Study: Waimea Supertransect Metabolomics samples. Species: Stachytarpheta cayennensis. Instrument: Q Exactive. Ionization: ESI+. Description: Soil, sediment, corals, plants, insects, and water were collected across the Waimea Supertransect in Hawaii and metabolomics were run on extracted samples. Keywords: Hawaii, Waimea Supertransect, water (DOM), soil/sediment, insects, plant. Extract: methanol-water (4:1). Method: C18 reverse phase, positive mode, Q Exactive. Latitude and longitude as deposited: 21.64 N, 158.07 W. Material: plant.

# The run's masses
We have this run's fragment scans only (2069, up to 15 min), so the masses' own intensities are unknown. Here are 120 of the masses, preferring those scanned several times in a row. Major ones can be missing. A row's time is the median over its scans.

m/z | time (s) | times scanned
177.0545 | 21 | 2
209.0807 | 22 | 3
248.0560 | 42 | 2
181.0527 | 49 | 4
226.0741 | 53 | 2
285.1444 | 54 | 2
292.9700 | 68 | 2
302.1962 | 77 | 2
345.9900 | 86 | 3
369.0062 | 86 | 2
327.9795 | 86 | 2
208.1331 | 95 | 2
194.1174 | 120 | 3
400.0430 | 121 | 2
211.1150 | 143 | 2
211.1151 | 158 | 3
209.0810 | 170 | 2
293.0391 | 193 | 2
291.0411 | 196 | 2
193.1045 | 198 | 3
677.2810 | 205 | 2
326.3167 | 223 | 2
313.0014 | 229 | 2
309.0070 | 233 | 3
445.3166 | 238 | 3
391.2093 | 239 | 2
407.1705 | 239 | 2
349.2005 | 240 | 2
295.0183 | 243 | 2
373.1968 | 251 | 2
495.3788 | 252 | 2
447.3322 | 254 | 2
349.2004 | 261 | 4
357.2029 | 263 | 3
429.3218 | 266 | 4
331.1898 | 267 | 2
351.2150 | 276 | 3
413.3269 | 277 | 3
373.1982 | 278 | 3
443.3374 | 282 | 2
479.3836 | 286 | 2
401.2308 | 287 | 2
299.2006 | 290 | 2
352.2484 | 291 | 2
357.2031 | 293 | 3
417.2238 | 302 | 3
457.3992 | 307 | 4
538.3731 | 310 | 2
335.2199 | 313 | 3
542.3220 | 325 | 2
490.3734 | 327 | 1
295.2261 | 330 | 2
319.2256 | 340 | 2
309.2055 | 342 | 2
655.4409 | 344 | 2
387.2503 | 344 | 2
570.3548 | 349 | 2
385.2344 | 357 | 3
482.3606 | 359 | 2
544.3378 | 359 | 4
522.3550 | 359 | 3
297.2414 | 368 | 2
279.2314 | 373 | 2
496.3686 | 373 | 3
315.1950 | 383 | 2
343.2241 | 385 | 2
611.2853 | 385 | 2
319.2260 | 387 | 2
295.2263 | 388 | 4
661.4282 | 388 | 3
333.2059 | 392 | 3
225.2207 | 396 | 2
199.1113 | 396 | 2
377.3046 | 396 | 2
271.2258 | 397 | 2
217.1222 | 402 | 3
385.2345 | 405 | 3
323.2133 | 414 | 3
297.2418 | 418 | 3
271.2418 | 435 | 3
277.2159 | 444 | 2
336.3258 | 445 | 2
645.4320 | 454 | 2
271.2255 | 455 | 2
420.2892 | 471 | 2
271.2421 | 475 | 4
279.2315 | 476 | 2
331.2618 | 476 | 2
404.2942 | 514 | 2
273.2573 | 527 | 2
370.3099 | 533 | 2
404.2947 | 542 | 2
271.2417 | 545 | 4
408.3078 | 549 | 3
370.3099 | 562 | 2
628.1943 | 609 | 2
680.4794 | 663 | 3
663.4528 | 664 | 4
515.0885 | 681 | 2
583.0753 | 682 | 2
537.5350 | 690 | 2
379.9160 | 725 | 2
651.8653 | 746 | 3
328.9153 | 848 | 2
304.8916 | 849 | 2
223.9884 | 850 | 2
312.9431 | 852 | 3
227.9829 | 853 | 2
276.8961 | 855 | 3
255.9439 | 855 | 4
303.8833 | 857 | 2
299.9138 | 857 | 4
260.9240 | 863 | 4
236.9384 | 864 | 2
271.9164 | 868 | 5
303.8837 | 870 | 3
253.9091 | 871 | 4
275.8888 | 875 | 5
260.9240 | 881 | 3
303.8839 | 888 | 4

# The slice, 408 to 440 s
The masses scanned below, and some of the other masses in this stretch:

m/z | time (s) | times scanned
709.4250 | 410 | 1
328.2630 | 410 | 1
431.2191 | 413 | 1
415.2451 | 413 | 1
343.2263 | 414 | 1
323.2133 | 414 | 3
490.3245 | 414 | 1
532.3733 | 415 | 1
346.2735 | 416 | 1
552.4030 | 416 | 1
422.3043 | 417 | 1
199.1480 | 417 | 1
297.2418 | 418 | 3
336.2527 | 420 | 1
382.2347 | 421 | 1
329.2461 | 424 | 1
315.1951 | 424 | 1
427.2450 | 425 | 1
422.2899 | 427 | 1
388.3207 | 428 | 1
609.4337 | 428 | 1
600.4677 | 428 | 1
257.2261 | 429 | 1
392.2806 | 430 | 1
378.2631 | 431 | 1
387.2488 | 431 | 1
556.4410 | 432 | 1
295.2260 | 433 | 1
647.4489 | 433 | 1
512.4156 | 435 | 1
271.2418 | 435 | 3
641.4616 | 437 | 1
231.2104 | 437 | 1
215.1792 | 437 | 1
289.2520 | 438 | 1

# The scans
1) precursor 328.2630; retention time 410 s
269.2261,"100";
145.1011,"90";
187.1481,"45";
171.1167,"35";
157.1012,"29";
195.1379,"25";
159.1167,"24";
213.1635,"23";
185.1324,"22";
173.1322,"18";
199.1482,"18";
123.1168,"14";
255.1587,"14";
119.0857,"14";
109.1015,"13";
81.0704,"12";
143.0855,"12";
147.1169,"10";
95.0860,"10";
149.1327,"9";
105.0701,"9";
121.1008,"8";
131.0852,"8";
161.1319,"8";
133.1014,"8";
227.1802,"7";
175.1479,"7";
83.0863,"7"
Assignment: Best ion formula, uncertain: C22H34NO+. This ion alone may not settle the call.
Peaks: m/z 269.2261 C20H29+ (loss of C2H5NO); m/z 227.1802 C17H23+; m/z 213.1635 C16H21+; m/z 199.1482 C15H19+; m/z 187.1481 C14H19+; m/z 185.1324 C14H17+; m/z 175.1479 C13H19+; m/z 173.1322 C13H17+; m/z 171.1167 C13H15+; m/z 161.1319 C12H17+; m/z 159.1167 C12H15+; m/z 157.1012 C12H13+; m/z 149.1327 C11H17+; m/z 147.1169 C11H15+; m/z 145.1011 C11H13+; m/z 143.0855 C11H11+; m/z 133.1014 C10H13+; m/z 131.0852 C10H11+; m/z 123.1168 C9H15+; m/z 121.1008 C9H13+; m/z 119.0857 C9H11+; m/z 109.1015 C8H13+; m/z 105.0701 C8H9+; m/z 95.0860 C7H11+; m/z 83.0863 C6H11+; m/z 81.0704 C6H9+

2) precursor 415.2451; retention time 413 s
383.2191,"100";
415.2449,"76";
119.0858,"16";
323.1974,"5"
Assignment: Best ion formula, uncertain: C23H36NaO5+. This ion alone may not settle the call.
Peaks: m/z 415.2449 C23H36NaO5+ (precursor); m/z 383.2191 C22H32NaO4+ (loss of CH4O); m/z 323.1974 C20H28NaO2+ (loss of C3H8O3); m/z 119.0858 C9H11+

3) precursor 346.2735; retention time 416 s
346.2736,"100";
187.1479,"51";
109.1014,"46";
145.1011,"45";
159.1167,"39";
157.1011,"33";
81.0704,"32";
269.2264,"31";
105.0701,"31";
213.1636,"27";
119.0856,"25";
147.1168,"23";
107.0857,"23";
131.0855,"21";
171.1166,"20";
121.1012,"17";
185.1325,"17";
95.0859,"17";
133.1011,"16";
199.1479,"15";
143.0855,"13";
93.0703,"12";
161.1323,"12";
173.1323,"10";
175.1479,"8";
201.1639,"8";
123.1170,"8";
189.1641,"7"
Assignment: Likely formula C22H35NO2 ([M+H]+, ion C22H36NO2+).
Candidates for C22H35NO2 [M+H]+, with the chance of each: Himbacine, CC1OC(=O)C2CC3CCCCC3C(C=CC3CCCC(C)N3C)C12, p=25%; C=C(C1C2CCCCC2CC2C(=O)OC(C)C21)C1CCCC(C)N1C, p=6%; not listed, p=69%
Peaks: m/z 346.2736 C22H36NO2+ (precursor); m/z 269.2264 C20H29+ (loss of C2H7NO2); m/z 213.1636 C16H21+; m/z 201.1639 C15H21+; m/z 199.1479 C15H19+; m/z 189.1641 C14H21+; m/z 187.1479 C14H19+; m/z 185.1325 C14H17+; m/z 175.1479 C13H19+; m/z 173.1323 C13H17+; m/z 171.1166 C13H15+; m/z 161.1323 C12H17+; m/z 159.1167 C12H15+; m/z 157.1011 C12H13+; m/z 147.1168 C11H15+; m/z 145.1011 C11H13+; m/z 143.0855 C11H11+; m/z 133.1011 C10H13+; m/z 131.0855 C10H11+; m/z 123.1170 C9H15+; m/z 121.1012 C9H13+; m/z 119.0856 C9H11+; m/z 109.1014 C8H13+; m/z 107.0857 C8H11+; m/z 105.0701 C8H9+; m/z 95.0859 C7H11+; m/z 93.0703 C7H9+; m/z 81.0704 C6H9+

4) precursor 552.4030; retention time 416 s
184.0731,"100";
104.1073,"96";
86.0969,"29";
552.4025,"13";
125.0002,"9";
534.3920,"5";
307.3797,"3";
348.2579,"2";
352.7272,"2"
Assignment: lysophosphatidylcholine; LPC 20:0; C28H58NO7P; [M+H]+. The spectrum gives chain length, not branching or attachment site.
Peaks: m/z 552.4025 C28H59NO7P+ (precursor); m/z 534.3920 C28H57NO6P+ (loss of H2O); m/z 184.0731 C5H15NO4P+; m/z 125.0002 C2H6O4P+; m/z 104.1073 C5H14NO+; m/z 86.0969 C5H12N+

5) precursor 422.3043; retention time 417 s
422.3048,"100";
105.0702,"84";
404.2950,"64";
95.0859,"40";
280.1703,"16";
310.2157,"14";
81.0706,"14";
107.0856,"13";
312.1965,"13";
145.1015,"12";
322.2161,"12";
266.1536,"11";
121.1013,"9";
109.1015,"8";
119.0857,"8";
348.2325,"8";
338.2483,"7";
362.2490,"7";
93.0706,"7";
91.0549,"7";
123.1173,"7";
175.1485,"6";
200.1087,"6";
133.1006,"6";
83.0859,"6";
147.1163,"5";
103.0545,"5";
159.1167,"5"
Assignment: Likely formula C28H39NO2 ([M+H]+, ion C28H40NO2+).
Peaks: m/z 422.3048 C28H40NO2+ (precursor); m/z 404.2950 C28H38NO+ (loss of H2O); m/z 362.2490 C25H32NO+ (loss of C3H8O); m/z 348.2325 C24H30NO+ (loss of C4H10O); m/z 338.2483 C23H32NO+ (loss of C5H8O); m/z 322.2161 C22H28NO+; m/z 312.1965 C20H26NO2+; m/z 310.2157 C21H28NO+; m/z 280.1703 C19H22NO+; m/z 266.1536 C18H20NO+; m/z 175.1485 C13H19+; m/z 159.1167 C12H15+; m/z 147.1163 C11H15+; m/z 145.1015 C11H13+; m/z 133.1006 C10H13+; m/z 123.1173 C9H15+; m/z 121.1013 C9H13+; m/z 119.0857 C9H11+; m/z 109.1015 C8H13+; m/z 107.0856 C8H11+; m/z 105.0702 C8H9+; m/z 103.0545 C8H7+; m/z 95.0859 C7H11+; m/z 93.0706 C7H9+; m/z 91.0549 C7H7+; m/z 83.0859 C6H11+; m/z 81.0706 C6H9+

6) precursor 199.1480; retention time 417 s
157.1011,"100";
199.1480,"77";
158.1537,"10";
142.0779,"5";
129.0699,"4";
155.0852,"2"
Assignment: Ion formula C15H19+; adduct and structure open.
Peaks: m/z 199.1480 C15H19+ (precursor); m/z 157.1011 C12H13+ (loss of C3H6)

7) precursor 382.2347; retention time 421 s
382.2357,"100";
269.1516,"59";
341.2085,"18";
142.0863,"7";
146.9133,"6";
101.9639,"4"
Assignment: By mass alone: 142.0863 C7H12NO2+. Formula candidates: C17H37NO6P+, score 0.17.

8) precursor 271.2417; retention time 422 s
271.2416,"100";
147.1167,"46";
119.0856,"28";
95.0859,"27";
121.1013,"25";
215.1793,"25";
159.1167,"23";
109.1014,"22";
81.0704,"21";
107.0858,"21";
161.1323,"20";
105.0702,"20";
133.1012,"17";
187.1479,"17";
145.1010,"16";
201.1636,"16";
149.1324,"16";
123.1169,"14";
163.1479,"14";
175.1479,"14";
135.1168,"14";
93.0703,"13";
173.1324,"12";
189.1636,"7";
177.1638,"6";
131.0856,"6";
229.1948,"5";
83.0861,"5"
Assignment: Ion formula C20H31+; adduct and structure open.
Peaks: m/z 271.2416 C20H31+ (precursor); m/z 229.1948 C17H25+ (loss of C3H6); m/z 215.1793 C16H23+ (loss of C4H8); m/z 201.1636 C15H21+ (loss of C5H10); m/z 189.1636 C14H21+ (loss of C6H10); m/z 187.1479 C14H19+ (loss of C6H12); m/z 177.1638 C13H21+ (loss of C7H10); m/z 175.1479 C13H19+ (loss of C7H12); m/z 173.1324 C13H17+ (loss of C7H14); m/z 163.1479 C12H19+; m/z 161.1323 C12H17+; m/z 159.1167 C12H15+; m/z 149.1324 C11H17+; m/z 147.1167 C11H15+; m/z 145.1010 C11H13+; m/z 135.1168 C10H15+; m/z 133.1012 C10H13+; m/z 131.0856 C10H11+; m/z 123.1169 C9H15+; m/z 121.1013 C9H13+; m/z 119.0856 C9H11+; m/z 109.1014 C8H13+; m/z 107.0858 C8H11+; m/z 105.0702 C8H9+; m/z 95.0859 C7H11+; m/z 93.0703 C7H9+; m/z 83.0861 C6H11+; m/z 81.0704 C6H9+

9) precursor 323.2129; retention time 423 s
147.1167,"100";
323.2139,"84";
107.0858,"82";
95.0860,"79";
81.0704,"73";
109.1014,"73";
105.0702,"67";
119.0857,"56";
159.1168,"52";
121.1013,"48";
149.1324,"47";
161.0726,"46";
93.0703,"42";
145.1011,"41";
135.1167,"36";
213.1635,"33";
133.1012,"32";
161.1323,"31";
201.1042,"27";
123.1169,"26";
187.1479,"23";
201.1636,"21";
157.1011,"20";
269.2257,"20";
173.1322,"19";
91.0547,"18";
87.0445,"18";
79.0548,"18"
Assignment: By mass alone: 173.1322 C13H17+, 161.1323 C12H17+, 159.1168 C12H15+, 157.1011 C12H13+, 149.1324 C11H17+, 147.1167 C11H15+, 145.1011 C11H13+, 135.1167 C10H15+, 133.1012 C10H13+, 123.1169 C9H15+, 121.1013 C9H13+, 119.0857 C9H11+, 109.1014 C8H13+, 107.0858 C8H11+, 105.0702 C8H9+, 95.0860 C7H11+, 93.0703 C7H9+, 91.0547 C7H7+, 87.0445 C4H7O2+, 81.0704 C6H9+, 79.0548 C6H7+. Possible markers: 91.0547 (benzyl or tropylium). Formula candidates: C19H32O2P+, score 0.35.

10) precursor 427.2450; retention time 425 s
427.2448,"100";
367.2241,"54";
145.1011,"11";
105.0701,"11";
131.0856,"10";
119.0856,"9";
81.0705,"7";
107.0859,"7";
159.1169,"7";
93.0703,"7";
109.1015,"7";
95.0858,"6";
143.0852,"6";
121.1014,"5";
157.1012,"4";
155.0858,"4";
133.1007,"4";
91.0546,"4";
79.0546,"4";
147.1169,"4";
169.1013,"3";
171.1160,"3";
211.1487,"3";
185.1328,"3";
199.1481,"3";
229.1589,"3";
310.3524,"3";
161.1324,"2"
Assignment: Best ion formula, uncertain: C24H36NaO5+.
Peaks: m/z 427.2448 C24H36NaO5+ (precursor); m/z 367.2241 C22H32NaO3+ (loss of C2H4O2); m/z 229.1589 C16H21O+; m/z 211.1487 C16H19+; m/z 199.1481 C15H19+; m/z 185.1328 C14H17+; m/z 169.1013 C13H13+; m/z 161.1324 C12H17+; m/z 159.1169 C12H15+; m/z 157.1012 C12H13+; m/z 155.0858 C12H11+; m/z 147.1169 C11H15+; m/z 145.1011 C11H13+; m/z 143.0852 C11H11+; m/z 133.1007 C10H13+; m/z 131.0856 C10H11+; m/z 121.1014 C9H13+; m/z 119.0856 C9H11+; m/z 109.1015 C8H13+; m/z 107.0859 C8H11+; m/z 105.0701 C8H9+; m/z 95.0858 C7H11+; m/z 93.0703 C7H9+; m/z 91.0546 C7H7+; m/z 81.0705 C6H9+; m/z 79.0546 C6H7+

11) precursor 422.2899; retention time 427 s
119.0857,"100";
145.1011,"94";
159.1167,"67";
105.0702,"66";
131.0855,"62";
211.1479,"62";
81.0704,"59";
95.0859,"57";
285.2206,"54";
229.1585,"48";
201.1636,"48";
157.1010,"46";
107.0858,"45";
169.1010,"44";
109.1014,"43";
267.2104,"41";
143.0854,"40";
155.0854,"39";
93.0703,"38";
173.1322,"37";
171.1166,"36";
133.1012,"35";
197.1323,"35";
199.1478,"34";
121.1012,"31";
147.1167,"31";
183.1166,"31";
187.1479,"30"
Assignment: Likely formula C24H36O5 ([M+NH4]+, ion C24H40NO5+).
Peaks: m/z 285.2206 C20H29O+; m/z 229.1585 C16H21O+; m/z 211.1479 C16H19+; m/z 201.1636 C15H21+; m/z 199.1478 C15H19+; m/z 197.1323 C15H17+; m/z 187.1479 C14H19+; m/z 183.1166 C14H15+; m/z 173.1322 C13H17+; m/z 171.1166 C13H15+; m/z 169.1010 C13H13+; m/z 159.1167 C12H15+; m/z 157.1010 C12H13+; m/z 155.0854 C12H11+; m/z 147.1167 C11H15+; m/z 145.1011 C11H13+; m/z 143.0854 C11H11+; m/z 133.1012 C10H13+; m/z 131.0855 C10H11+; m/z 121.1012 C9H13+; m/z 119.0857 C9H11+; m/z 109.1014 C8H13+; m/z 107.0858 C8H11+; m/z 105.0702 C8H9+; m/z 95.0859 C7H11+; m/z 93.0703 C7H9+; m/z 81.0704 C6H9+

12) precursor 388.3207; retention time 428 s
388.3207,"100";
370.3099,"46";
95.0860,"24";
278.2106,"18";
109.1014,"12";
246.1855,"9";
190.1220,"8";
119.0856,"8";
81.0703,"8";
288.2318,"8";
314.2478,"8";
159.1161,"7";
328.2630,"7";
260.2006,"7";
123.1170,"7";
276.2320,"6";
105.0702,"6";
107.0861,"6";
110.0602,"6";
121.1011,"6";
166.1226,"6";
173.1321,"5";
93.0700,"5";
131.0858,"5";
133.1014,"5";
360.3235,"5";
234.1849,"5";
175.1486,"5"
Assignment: Ion formula C25H42NO2+; adduct and structure open.
Peaks: m/z 388.3207 C25H42NO2+ (precursor); m/z 370.3099 C25H40NO+ (loss of H2O); m/z 328.2630 C22H34NO+ (loss of C3H8O); m/z 314.2478 C21H32NO+ (loss of C4H10O); m/z 288.2318 C19H30NO+; m/z 276.2320 C18H30NO+; m/z 260.2006 C17H26NO+; m/z 246.1855 C16H24NO+; m/z 234.1849 C15H24NO+; m/z 190.1220 C12H16NO+; m/z 175.1486 C13H19+; m/z 173.1321 C13H17+; m/z 166.1226 C10H16NO+; m/z 159.1161 C12H15+; m/z 133.1014 C10H13+; m/z 131.0858 C10H11+; m/z 123.1170 C9H15+; m/z 121.1011 C9H13+; m/z 119.0856 C9H11+; m/z 110.0602 C6H8NO+; m/z 109.1014 C8H13+; m/z 107.0861 C8H11+; m/z 105.0702 C8H9+; m/z 95.0860 C7H11+; m/z 93.0700 C7H9+; m/z 81.0703 C6H9+

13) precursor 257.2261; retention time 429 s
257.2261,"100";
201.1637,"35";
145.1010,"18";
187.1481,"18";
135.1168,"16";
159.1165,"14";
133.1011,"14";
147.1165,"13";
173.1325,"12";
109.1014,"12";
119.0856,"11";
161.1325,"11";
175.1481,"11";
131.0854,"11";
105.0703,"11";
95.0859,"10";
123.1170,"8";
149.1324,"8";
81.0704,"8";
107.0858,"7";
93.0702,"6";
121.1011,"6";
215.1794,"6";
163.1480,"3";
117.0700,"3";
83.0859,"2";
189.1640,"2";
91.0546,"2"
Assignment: Ion formula C19H29+; adduct and structure open.
Peaks: m/z 257.2261 C19H29+ (precursor); m/z 215.1794 C16H23+ (loss of C3H6); m/z 201.1637 C15H21+ (loss of C4H8); m/z 189.1640 C14H21+ (loss of C5H8); m/z 187.1481 C14H19+ (loss of C5H10); m/z 175.1481 C13H19+ (loss of C6H10); m/z 173.1325 C13H17+ (loss of C6H12); m/z 163.1480 C12H19+ (loss of C7H10); m/z 161.1325 C12H17+ (loss of C7H12); m/z 159.1165 C12H15+ (loss of C7H14); m/z 149.1324 C11H17+; m/z 147.1165 C11H15+; m/z 145.1010 C11H13+; m/z 135.1168 C10H15+; m/z 133.1011 C10H13+; m/z 131.0854 C10H11+; m/z 123.1170 C9H15+; m/z 121.1011 C9H13+; m/z 119.0856 C9H11+; m/z 117.0700 C9H9+; m/z 109.1014 C8H13+; m/z 107.0858 C8H11+; m/z 105.0703 C8H9+; m/z 95.0859 C7H11+; m/z 93.0702 C7H9+; m/z 91.0546 C7H7+; m/z 83.0859 C6H11+; m/z 81.0704 C6H9+

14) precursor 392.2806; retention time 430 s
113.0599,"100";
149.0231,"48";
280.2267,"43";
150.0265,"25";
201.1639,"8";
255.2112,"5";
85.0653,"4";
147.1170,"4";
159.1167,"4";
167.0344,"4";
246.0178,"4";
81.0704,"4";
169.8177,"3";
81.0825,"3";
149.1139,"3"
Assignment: Ion formula C23H38NO4+; adduct and structure open.
Peaks: m/z 280.2267 C17H30NO2+; m/z 255.2112 C19H27+; m/z 201.1639 C15H21+; m/z 167.0344 C8H7O4+; m/z 159.1167 C12H15+; m/z 149.0231 C8H5O3+; m/z 147.1170 C11H15+; m/z 113.0599 C6H9O2+; m/z 85.0653 C5H9O+

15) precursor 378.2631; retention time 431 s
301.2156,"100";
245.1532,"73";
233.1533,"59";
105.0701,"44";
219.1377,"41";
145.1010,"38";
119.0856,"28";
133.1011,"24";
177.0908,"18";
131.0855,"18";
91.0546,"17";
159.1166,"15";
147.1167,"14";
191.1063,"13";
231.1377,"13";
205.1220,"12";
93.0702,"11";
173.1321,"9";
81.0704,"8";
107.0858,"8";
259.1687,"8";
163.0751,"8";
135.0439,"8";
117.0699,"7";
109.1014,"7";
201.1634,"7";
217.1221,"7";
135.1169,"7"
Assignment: Ion formula C22H36NO4+; adduct and structure open.
Peaks: m/z 301.2156 C20H29O2+ (loss of C2H7NO2); m/z 259.1687 C17H23O2+; m/z 245.1532 C16H21O2+; m/z 233.1533 C15H21O2+; m/z 231.1377 C15H19O2+; m/z 219.1377 C14H19O2+; m/z 217.1221 C14H17O2+; m/z 205.1220 C13H17O2+; m/z 201.1634 C15H21+; m/z 191.1063 C12H15O2+; m/z 177.0908 C11H13O2+; m/z 173.1321 C13H17+; m/z 163.0751 C10H11O2+; m/z 159.1166 C12H15+; m/z 147.1167 C11H15+; m/z 145.1010 C11H13+; m/z 135.1169 C10H15+; m/z 135.0439 C8H7O2+; m/z 133.1011 C10H13+; m/z 131.0855 C10H11+; m/z 119.0856 C9H11+; m/z 117.0699 C9H9+; m/z 109.1014 C8H13+; m/z 107.0858 C8H11+; m/z 105.0701 C8H9+; m/z 93.0702 C7H9+; m/z 91.0546 C7H7+; m/z 81.0704 C6H9+

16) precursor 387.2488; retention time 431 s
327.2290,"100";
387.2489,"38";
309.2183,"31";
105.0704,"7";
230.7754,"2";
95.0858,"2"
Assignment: Neutral losses: C2H4O2 to 327.2290. Formula candidates: C19H35N2O6+, score 0.60. If right, neutral C19H34N2O6, [M+H]+. Under C19H35N2O6+: peaks explained: 327.2290 C17H31N2O4+, 309.2183 C17H29N2O3+, 105.0704 C8H9+.

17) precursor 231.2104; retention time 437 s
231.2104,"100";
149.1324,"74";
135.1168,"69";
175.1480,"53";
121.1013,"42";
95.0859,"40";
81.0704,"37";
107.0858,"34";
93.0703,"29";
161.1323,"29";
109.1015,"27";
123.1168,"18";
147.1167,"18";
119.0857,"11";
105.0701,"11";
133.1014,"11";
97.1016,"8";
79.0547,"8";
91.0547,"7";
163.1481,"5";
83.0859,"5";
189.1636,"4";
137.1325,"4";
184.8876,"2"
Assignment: Ion formula C17H27+; adduct and structure open.
Peaks: m/z 231.2104 C17H27+ (precursor); m/z 189.1636 C14H21+ (loss of C3H6); m/z 175.1480 C13H19+ (loss of C4H8); m/z 163.1481 C12H19+ (loss of C5H8); m/z 161.1323 C12H17+ (loss of C5H10); m/z 149.1324 C11H17+ (loss of C6H10); m/z 147.1167 C11H15+ (loss of C6H12); m/z 137.1325 C10H17+ (loss of C7H10); m/z 135.1168 C10H15+ (loss of C7H12); m/z 133.1014 C10H13+ (loss of C7H14); m/z 123.1168 C9H15+; m/z 121.1013 C9H13+; m/z 119.0857 C9H11+; m/z 109.1015 C8H13+; m/z 107.0858 C8H11+; m/z 105.0701 C8H9+; m/z 97.1016 C7H13+; m/z 95.0859 C7H11+; m/z 93.0703 C7H9+; m/z 91.0547 C7H7+; m/z 83.0859 C6H11+; m/z 81.0704 C6H9+; m/z 79.0547 C6H7+

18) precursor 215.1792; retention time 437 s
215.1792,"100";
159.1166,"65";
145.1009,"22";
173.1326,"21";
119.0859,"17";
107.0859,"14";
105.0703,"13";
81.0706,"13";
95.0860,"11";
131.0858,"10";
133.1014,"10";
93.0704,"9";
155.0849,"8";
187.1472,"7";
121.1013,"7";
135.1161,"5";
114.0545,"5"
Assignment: Ion formula C16H23+; adduct and structure open.
Peaks: m/z 215.1792 C16H23+ (precursor); m/z 173.1326 C13H17+ (loss of C3H6); m/z 159.1166 C12H15+ (loss of C4H8); m/z 145.1009 C11H13+ (loss of C5H10); m/z 135.1161 C10H15+ (loss of C6H8); m/z 133.1014 C10H13+ (loss of C6H10); m/z 131.0858 C10H11+ (loss of C6H12); m/z 121.1013 C9H13+ (loss of C7H10); m/z 119.0859 C9H11+ (loss of C7H12); m/z 107.0859 C8H11+; m/z 105.0703 C8H9+; m/z 95.0860 C7H11+; m/z 93.0704 C7H9+; m/z 81.0706 C6H9+

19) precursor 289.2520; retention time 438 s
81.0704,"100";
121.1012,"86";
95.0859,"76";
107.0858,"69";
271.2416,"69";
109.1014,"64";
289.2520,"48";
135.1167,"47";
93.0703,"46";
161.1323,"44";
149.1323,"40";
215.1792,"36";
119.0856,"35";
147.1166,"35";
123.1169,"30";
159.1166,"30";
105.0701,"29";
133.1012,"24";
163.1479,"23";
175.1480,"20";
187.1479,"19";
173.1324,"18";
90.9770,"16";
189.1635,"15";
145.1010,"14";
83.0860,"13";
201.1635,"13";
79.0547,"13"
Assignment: Ion formula C20H33O+; adduct and structure open.
Peaks: m/z 289.2520 C20H33O+ (precursor); m/z 271.2416 C20H31+ (loss of H2O); m/z 215.1792 C16H23+ (loss of C4H10O); m/z 201.1635 C15H21+ (loss of C5H12O); m/z 189.1635 C14H21+; m/z 187.1479 C14H19+; m/z 175.1480 C13H19+; m/z 173.1324 C13H17+; m/z 163.1479 C12H19+; m/z 161.1323 C12H17+; m/z 159.1166 C12H15+; m/z 149.1323 C11H17+; m/z 147.1166 C11H15+; m/z 145.1010 C11H13+; m/z 135.1167 C10H15+; m/z 133.1012 C10H13+; m/z 123.1169 C9H15+; m/z 121.1012 C9H13+; m/z 119.0856 C9H11+; m/z 109.1014 C8H13+; m/z 107.0858 C8H11+; m/z 105.0701 C8H9+; m/z 95.0859 C7H11+; m/z 93.0703 C7H9+; m/z 83.0860 C6H11+; m/z 81.0704 C6H9+; m/z 79.0547 C6H7+

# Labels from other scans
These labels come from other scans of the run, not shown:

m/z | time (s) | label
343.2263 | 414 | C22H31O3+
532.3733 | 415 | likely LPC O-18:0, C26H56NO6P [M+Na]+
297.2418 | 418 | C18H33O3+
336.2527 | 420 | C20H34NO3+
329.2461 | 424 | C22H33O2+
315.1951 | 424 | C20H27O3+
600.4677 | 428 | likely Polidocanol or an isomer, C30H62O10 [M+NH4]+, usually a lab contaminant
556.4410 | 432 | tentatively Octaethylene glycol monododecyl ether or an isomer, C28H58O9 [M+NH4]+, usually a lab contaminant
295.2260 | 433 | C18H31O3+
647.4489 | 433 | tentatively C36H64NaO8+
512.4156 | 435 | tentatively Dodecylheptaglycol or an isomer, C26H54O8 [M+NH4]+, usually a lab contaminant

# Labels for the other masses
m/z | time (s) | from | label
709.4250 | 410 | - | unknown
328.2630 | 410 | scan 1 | tentatively C22H34NO+
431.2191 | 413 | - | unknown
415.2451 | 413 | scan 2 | tentatively C23H36NaO5+
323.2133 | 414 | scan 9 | unknown
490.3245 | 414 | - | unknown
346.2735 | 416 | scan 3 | probably C22H35NO2 [M+H]+
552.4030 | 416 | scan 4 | LPC 20:0, C28H58NO7P [M+H]+
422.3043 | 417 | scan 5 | probably C28H39NO2 [M+H]+
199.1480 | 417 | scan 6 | C15H19+
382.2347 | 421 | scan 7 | unknown
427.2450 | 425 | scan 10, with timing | probably [M+Na]+ of the molecule that gives 422.2899 (C24H36O5)
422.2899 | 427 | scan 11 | probably C24H36O5 [M+NH4]+
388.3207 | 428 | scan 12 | C25H42NO2+
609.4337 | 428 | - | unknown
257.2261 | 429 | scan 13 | C19H29+
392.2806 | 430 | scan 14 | C23H38NO4+
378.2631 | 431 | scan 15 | C22H36NO4+
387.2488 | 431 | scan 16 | unknown
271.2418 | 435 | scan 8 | C20H31+
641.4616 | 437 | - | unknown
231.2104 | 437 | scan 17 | C17H27+
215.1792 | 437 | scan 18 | C16H23+
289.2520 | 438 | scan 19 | C20H33O+

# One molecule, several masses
- At 427 s, 2 masses probably come from one molecule, C24H36O5: 422.2899 [M+NH4]+ and 427.2450 [M+Na]+.